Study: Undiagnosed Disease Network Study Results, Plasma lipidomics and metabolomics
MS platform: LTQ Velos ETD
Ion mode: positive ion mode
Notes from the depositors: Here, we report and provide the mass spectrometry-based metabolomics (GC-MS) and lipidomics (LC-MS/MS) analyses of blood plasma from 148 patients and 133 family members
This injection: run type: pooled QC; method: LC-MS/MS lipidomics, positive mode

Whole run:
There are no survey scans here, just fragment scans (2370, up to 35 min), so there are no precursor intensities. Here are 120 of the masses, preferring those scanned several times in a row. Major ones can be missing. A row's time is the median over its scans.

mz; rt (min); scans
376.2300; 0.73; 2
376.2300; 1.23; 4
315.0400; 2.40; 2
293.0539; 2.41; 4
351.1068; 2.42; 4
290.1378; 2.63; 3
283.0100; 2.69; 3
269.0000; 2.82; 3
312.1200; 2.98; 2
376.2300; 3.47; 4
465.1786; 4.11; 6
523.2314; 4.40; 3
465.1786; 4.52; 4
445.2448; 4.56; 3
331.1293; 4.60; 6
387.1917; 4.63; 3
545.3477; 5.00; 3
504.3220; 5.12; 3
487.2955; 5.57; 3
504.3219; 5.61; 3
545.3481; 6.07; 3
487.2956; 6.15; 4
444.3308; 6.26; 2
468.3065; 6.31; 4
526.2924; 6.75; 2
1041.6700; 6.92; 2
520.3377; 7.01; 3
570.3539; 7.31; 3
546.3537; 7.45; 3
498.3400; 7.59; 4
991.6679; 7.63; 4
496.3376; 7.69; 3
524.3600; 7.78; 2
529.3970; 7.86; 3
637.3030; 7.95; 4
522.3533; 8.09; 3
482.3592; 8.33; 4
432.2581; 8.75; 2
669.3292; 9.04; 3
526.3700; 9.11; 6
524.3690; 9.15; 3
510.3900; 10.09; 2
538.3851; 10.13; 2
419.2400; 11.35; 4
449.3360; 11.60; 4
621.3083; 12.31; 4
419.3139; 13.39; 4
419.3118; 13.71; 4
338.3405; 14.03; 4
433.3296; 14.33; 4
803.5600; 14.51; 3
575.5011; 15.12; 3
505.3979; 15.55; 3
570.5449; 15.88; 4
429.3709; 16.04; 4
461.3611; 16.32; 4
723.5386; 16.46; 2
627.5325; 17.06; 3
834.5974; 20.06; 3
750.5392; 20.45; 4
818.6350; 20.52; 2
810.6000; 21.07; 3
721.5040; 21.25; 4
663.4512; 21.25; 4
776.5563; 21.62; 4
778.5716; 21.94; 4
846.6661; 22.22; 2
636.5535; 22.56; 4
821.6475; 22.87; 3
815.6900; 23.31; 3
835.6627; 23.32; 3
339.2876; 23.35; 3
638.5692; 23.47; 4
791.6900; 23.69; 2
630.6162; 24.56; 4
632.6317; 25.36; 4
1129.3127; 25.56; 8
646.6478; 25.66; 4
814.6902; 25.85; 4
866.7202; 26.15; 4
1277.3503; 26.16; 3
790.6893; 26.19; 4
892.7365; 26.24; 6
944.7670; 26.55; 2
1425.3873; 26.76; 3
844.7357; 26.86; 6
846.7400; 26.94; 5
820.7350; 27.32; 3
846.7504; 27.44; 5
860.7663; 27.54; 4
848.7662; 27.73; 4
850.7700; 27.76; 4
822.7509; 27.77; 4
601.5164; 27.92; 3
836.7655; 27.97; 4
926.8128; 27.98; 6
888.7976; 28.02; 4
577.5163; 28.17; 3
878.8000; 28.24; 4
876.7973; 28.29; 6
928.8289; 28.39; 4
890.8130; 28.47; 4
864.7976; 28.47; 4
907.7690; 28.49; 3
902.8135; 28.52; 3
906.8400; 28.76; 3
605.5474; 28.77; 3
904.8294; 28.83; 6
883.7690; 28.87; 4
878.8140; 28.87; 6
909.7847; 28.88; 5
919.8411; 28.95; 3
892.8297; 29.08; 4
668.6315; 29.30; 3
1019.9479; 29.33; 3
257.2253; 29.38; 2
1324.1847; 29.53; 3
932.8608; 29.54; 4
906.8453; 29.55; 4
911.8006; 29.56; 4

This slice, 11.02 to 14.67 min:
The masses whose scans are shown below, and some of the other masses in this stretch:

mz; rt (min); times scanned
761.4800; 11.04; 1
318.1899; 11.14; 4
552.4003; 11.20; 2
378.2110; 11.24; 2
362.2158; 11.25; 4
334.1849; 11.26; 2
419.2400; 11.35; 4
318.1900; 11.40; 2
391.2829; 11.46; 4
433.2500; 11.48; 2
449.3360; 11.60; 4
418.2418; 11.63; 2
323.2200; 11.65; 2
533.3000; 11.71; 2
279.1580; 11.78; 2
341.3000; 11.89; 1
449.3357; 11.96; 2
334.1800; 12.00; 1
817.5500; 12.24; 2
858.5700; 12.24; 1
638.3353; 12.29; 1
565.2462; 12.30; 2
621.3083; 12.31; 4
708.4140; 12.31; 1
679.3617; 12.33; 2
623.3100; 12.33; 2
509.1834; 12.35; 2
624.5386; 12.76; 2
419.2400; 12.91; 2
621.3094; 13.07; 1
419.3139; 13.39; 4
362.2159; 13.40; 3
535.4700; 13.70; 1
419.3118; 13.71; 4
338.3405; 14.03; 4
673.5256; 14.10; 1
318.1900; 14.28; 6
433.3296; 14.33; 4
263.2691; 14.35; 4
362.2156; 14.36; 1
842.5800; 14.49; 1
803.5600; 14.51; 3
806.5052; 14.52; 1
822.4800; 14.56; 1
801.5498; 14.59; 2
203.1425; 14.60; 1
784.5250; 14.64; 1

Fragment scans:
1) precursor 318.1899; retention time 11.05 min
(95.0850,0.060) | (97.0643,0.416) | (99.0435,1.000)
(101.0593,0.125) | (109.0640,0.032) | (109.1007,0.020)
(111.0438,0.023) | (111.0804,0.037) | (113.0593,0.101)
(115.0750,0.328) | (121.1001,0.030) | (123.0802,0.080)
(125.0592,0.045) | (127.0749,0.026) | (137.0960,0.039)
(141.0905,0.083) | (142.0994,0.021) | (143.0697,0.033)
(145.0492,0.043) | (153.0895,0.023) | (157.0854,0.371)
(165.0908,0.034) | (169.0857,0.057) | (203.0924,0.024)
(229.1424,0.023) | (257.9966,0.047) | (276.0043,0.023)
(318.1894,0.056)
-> Likely formula C15H24O6 ([M+NH4]+, ion C15H28NO6+).
Peaks: m/z 318.1894 C15H28NO6+ precursor; m/z 169.0857 C9H13O3+; m/z 157.0854 C8H13O3+; m/z 145.0492 C6H9O4+; m/z 141.0905 C8H13O2+; m/z 125.0592 C7H9O2+; m/z 123.0802 C8H11O+; m/z 115.0750 C6H11O2+; m/z 113.0593 C6H9O2+; m/z 101.0593 C5H9O2+; m/z 99.0435 C5H7O2+; m/z 97.0643 C6H9O+; m/z 95.0850 C7H11+
Possible structures for C15H24O6 [M+NH4]+ (probability): CC=COC1C(C2COC(C)(C)O2)OC2OC(C)(C)OC21: 11%; none of these: 89%

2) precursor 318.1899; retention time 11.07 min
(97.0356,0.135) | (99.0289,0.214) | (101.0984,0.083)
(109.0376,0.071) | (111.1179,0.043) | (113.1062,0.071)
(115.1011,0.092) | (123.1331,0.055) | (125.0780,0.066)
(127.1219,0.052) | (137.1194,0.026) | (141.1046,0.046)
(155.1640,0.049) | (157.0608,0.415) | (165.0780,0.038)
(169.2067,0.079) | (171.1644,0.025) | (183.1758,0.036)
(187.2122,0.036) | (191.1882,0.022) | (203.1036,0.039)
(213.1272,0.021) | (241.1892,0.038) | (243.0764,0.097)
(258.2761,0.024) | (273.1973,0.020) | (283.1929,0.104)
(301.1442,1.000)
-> Ion formula C15H28NO6+; adduct and structure open. This scan alone may not settle the call. Much of the strong signal is not assigned to this ion.

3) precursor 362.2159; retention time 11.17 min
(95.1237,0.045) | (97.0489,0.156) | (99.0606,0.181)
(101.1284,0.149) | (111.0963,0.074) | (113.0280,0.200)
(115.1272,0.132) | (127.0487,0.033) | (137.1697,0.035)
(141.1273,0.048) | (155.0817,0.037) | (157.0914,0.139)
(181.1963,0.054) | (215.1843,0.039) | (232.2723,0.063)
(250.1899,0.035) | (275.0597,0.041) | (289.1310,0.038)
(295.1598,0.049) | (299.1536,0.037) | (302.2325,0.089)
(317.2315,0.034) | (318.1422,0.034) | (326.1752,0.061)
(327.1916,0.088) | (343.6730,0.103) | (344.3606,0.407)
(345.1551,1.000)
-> Ion formula C17H32NO7+; adduct and structure open. This scan alone may not settle the call.

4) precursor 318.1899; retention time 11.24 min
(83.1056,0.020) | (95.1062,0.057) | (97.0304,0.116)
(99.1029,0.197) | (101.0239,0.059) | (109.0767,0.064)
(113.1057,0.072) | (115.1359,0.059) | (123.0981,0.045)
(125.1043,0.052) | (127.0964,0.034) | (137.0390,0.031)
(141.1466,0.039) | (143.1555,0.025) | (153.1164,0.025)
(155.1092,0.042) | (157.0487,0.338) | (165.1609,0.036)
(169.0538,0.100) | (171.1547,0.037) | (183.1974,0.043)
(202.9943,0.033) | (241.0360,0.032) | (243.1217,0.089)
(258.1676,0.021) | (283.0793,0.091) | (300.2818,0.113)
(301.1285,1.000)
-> Ion formula C15H28NO6+; adduct and structure open. This scan alone may not settle the call. Much of the strong signal is not assigned to this ion.

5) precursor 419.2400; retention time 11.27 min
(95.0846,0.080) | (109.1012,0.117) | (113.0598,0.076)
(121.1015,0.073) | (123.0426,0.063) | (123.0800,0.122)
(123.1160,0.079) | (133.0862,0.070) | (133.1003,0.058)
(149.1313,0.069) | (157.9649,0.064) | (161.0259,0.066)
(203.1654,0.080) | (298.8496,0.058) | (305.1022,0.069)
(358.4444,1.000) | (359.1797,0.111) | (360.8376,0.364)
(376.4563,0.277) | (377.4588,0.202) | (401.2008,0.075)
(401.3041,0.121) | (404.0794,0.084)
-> By mass alone: 133.1003 C10H13+, 123.1160 C9H15+, 123.0800 C8H11O+, 121.1015 C9H13+, 113.0598 C6H9O2+, 109.1012 C8H13+. Formula: undetermined. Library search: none.

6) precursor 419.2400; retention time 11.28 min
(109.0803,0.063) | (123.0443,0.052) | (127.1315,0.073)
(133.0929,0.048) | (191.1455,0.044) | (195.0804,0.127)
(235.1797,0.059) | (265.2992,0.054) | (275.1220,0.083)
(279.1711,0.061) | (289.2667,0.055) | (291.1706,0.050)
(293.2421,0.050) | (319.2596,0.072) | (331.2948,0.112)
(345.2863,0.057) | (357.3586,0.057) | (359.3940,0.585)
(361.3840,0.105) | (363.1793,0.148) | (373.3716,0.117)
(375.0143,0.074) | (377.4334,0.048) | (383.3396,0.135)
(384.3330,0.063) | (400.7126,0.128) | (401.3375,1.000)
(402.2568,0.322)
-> Losses from the precursor: C4H8 to 363.1793. By mass alone: 123.0443 C7H7O2+. Formula: undetermined. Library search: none.

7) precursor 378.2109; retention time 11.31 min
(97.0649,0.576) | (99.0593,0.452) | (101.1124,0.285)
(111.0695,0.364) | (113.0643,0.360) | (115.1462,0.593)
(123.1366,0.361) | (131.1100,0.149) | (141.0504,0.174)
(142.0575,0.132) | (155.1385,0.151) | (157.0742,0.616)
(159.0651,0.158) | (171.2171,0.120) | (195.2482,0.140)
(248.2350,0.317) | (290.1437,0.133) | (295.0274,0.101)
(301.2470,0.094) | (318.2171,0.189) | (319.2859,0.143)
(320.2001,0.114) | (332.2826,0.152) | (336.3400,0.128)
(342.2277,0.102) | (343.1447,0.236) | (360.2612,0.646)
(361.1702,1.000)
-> By mass alone: 159.0651 C7H11O4+, 97.0649 C6H9O+. Formula: undetermined. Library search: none.

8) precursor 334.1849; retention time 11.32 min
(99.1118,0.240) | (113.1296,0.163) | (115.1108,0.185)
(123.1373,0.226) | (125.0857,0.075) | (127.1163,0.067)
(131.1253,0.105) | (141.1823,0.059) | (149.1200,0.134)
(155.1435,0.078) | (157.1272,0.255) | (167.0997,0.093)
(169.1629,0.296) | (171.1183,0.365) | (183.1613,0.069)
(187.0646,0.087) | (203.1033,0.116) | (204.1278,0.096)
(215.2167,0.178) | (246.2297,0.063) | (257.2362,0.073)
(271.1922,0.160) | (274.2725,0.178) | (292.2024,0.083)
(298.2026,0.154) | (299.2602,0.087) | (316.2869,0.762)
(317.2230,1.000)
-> Ion formula C15H28NO7+; adduct and structure open. This scan alone may not settle the call.

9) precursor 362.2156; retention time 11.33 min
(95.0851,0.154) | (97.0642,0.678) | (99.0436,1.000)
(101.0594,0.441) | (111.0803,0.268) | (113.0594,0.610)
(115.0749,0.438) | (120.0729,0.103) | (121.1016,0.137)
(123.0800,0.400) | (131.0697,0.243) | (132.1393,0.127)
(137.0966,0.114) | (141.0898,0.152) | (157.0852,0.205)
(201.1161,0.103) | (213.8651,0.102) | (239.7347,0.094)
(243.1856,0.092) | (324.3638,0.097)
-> Likely formula C17H28O7 ([M+NH4]+, ion C17H32NO7+).
Peaks: m/z 157.0852 C8H13O3+; m/z 141.0898 C8H13O2+; m/z 137.0966 C9H13O+; m/z 131.0697 C6H11O3+; m/z 123.0800 C8H11O+; m/z 121.1016 C9H13+; m/z 115.0749 C6H11O2+; m/z 113.0594 C6H9O2+; m/z 111.0803 C7H11O+; m/z 101.0594 C5H9O2+; m/z 99.0436 C5H7O2+; m/z 97.0642 C6H9O+; m/z 95.0851 C7H11+

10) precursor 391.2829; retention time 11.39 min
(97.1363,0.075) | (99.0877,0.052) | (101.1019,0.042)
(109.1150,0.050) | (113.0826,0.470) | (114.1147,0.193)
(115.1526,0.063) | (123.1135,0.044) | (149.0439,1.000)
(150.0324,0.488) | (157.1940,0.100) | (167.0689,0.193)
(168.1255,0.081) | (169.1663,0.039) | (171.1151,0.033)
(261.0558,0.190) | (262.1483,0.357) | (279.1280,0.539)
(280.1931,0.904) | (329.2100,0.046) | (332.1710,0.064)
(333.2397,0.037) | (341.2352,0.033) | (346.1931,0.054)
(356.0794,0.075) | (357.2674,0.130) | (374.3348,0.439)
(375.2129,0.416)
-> Best ion formula, uncertain: C24H39O4+. Much of the strong signal is not assigned to this ion.

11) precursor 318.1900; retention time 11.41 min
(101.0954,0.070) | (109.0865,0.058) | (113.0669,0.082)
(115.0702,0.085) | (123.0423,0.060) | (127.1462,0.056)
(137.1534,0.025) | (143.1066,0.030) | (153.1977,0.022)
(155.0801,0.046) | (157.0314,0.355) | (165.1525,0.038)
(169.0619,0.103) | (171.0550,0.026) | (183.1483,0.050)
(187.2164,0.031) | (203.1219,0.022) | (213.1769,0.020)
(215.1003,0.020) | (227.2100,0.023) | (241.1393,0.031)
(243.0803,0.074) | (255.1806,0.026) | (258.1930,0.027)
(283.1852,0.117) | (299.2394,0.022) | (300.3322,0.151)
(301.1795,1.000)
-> Ion formula C15H28NO6+; adduct and structure open. This scan alone may not settle the call. Much of the strong signal is not assigned to this ion.

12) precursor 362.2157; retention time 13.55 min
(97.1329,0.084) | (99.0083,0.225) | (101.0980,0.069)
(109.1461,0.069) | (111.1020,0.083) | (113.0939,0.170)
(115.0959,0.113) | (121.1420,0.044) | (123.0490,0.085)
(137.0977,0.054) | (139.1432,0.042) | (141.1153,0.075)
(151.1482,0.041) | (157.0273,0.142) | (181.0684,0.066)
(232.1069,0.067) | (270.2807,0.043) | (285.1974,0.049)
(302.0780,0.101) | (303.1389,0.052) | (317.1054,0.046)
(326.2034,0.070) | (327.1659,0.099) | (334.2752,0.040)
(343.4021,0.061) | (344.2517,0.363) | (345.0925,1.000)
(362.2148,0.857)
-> Ion formula C17H32NO7+; adduct and structure open. This scan alone may not settle the call.

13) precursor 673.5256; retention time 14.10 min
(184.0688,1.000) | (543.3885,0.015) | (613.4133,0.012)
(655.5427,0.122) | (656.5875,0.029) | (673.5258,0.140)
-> Ion formula C37H74N2O6P+; adduct and structure open.

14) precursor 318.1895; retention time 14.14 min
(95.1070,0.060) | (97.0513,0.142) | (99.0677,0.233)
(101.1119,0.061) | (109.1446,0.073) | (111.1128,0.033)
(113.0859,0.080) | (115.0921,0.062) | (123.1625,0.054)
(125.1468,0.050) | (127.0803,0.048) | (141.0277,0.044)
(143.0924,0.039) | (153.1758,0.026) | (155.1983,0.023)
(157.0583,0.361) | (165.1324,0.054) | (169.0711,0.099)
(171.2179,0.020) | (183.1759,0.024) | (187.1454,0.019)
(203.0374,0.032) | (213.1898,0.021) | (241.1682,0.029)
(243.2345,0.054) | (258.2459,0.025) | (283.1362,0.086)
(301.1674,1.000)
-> Best ion formula, uncertain: C15H28NO6+. This scan alone may not settle the call.

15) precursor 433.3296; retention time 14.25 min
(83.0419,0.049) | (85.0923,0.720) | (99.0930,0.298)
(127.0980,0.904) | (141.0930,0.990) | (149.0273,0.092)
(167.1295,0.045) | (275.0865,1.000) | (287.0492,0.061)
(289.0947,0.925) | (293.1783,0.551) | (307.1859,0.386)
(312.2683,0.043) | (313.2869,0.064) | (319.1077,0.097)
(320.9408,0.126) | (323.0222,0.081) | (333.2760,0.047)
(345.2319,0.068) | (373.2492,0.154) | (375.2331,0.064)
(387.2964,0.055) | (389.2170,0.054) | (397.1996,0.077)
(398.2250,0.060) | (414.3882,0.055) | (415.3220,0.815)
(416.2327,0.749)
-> Best ion formula, uncertain: C27H45O4+. Much of the strong signal is not assigned to this ion.

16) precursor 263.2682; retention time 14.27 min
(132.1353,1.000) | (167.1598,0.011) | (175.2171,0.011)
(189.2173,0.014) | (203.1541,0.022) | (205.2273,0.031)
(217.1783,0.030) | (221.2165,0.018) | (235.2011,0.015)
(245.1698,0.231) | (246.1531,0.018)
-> Best ion formula, uncertain: C14H35N2O2+. This scan alone may not settle the call. Much of the strong signal is not assigned to this ion.

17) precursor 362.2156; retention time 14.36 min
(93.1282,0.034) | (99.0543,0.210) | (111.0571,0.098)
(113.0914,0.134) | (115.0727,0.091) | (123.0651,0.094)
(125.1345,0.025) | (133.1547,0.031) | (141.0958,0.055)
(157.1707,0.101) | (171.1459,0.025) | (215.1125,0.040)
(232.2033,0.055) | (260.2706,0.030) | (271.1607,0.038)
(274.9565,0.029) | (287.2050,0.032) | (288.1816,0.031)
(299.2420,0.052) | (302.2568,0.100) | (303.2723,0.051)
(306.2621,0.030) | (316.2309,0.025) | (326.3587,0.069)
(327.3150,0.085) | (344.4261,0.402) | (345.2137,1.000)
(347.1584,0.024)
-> Best ion formula, uncertain: C17H32NO7+. This scan alone may not settle the call.
Peaks: m/z 123.0651 C4H11O4+

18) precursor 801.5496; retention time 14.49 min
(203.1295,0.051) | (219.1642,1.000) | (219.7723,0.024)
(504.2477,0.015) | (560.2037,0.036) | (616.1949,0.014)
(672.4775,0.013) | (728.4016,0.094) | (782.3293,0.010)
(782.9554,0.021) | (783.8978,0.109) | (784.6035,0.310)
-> Best ion formula, uncertain: C48H73N4O6+. This scan alone may not settle the call. Much of the strong signal is not assigned to this ion.

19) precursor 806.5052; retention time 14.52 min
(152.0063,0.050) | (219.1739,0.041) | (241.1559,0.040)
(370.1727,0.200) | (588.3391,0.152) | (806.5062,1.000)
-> Tentatively CC(C)Cc1cc(Cn2c(=O)n(Cc3cc(CC(C)C)c(O)c(C(C)(C)C)c3)c(=O)n(Cc3cc(CC(C)C)c(O)c(C(C)(C)C)c3)c2=O)cc(C(C)(C)C)c1O or a related isomer (C48H69N3O6, [M+Na]+). Likely class: Benzene and substituted derivatives.
Peaks: m/z 806.5062 C48H69N3NaO6+ precursor; m/z 588.3391 C33H47N3NaO5+; m/z 370.1727 C18H25N3NaO4+; m/z 241.1559 C15H22NaO+; m/z 219.1739 C15H23O+; m/z 152.0063 C3H3N3NaO3+

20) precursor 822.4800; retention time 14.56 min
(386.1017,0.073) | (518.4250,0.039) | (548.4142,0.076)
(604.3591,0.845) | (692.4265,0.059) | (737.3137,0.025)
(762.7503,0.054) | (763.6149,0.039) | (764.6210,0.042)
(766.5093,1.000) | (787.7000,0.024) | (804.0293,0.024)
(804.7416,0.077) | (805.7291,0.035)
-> Elutes with scan 19, and the two masses fit one molecule, C48H69N3O6, as [M+Na]+ there and [M+K]+ here. The ion is then C48H69KN3O6+.

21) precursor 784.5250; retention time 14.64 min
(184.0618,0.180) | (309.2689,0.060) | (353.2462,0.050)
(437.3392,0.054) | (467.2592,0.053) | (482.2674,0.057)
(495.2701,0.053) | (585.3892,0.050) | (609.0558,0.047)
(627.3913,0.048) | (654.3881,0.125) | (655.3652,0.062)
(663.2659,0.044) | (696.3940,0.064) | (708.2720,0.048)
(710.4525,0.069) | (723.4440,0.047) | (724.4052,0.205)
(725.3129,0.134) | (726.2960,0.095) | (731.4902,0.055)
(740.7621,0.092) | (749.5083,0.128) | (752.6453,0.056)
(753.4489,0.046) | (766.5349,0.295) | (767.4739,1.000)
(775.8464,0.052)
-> Best ion formula, uncertain: C46H75NO7P+. This scan alone may not settle the call.

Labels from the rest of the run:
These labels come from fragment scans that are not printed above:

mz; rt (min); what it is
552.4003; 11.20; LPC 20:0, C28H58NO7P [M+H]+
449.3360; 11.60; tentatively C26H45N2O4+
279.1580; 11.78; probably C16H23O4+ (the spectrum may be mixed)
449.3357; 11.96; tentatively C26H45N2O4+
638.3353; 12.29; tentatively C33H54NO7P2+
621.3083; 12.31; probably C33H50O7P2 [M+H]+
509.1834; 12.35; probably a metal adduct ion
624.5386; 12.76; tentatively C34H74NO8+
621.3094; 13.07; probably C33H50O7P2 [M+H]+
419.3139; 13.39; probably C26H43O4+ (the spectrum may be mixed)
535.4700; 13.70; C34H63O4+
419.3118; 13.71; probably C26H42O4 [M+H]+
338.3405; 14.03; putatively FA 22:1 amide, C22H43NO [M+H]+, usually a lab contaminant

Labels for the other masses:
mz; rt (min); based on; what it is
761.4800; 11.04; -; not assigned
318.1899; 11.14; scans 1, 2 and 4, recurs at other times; probably C15H24O6 [M+NH4]+ (perhaps background, or a peak's tail)
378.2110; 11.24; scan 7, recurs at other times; not assigned (perhaps background, or a peak's tail)
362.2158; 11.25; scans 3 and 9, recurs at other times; probably C17H28O7 [M+NH4]+ (perhaps background, or a peak's tail)
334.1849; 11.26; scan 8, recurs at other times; probably C15H28NO7+ (perhaps background, or a peak's tail)
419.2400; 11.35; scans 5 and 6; not assigned
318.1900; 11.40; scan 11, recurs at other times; probably C15H28NO6+ (the spectrum may be mixed) (perhaps background, or a peak's tail)
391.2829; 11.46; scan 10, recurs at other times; tentatively C24H39O4+ (the spectrum may be mixed) (perhaps background, or a peak's tail)
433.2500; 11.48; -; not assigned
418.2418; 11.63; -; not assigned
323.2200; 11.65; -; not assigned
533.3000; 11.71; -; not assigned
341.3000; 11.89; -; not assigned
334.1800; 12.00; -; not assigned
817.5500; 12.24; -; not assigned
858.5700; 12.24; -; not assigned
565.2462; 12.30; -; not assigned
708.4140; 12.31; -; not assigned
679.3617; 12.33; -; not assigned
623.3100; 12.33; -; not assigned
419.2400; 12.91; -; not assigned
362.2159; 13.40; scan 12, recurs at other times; probably C17H32NO7+ (perhaps background, or a peak's tail)
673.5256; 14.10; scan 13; probably C37H74N2O6P+
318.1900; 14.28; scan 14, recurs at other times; tentatively C15H28NO6+ (perhaps background, or a peak's tail)
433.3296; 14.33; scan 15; tentatively C27H45O4+ (the spectrum may be mixed)
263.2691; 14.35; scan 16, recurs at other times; tentatively C14H35N2O2+ (the spectrum may be mixed) (perhaps background, or a peak's tail)
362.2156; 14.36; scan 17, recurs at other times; tentatively C17H32NO7+ (perhaps background, or a peak's tail)
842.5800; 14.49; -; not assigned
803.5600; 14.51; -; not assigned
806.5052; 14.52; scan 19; tentatively CC(C)Cc1cc(Cn2c(=O)n(Cc3cc(CC(C)C)c(O)c(C(C)(C)C)c3)c(=O)n(Cc3cc(CC(C)C)c(O)c(C(C)(C)C)c3)c2=O)cc(C(C)(C)C)c1O or an isomer, C48H69N3O6 [M+Na]+, usually a lab contaminant
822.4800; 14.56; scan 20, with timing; probably [M+K]+ of the molecule that gives 806.5052 (C48H69N3O6), usually a lab contaminant
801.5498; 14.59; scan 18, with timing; probably [M+NH4]+ of the molecule that gives 806.5052 (C48H69N3O6), usually a lab contaminant
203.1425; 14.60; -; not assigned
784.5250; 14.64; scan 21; tentatively C46H75NO7P+

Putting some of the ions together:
- At 14.52 min, 3 masses probably come from one molecule, tentatively CC(C)Cc1cc(Cn2c(=O)n(Cc3cc(CC(C)C)c(O)c(C(C)(C)C)c3)c(=O)n(Cc3cc(CC(C)C)c(O)c(C(C)(C)C)c3)c2=O)cc(C(C)(C)C)c1O or an isomer (C48H69N3O6), usually a lab contaminant: 806.5052 [M+Na]+, 801.5498 [M+NH4]+ and 822.4800 [M+K]+.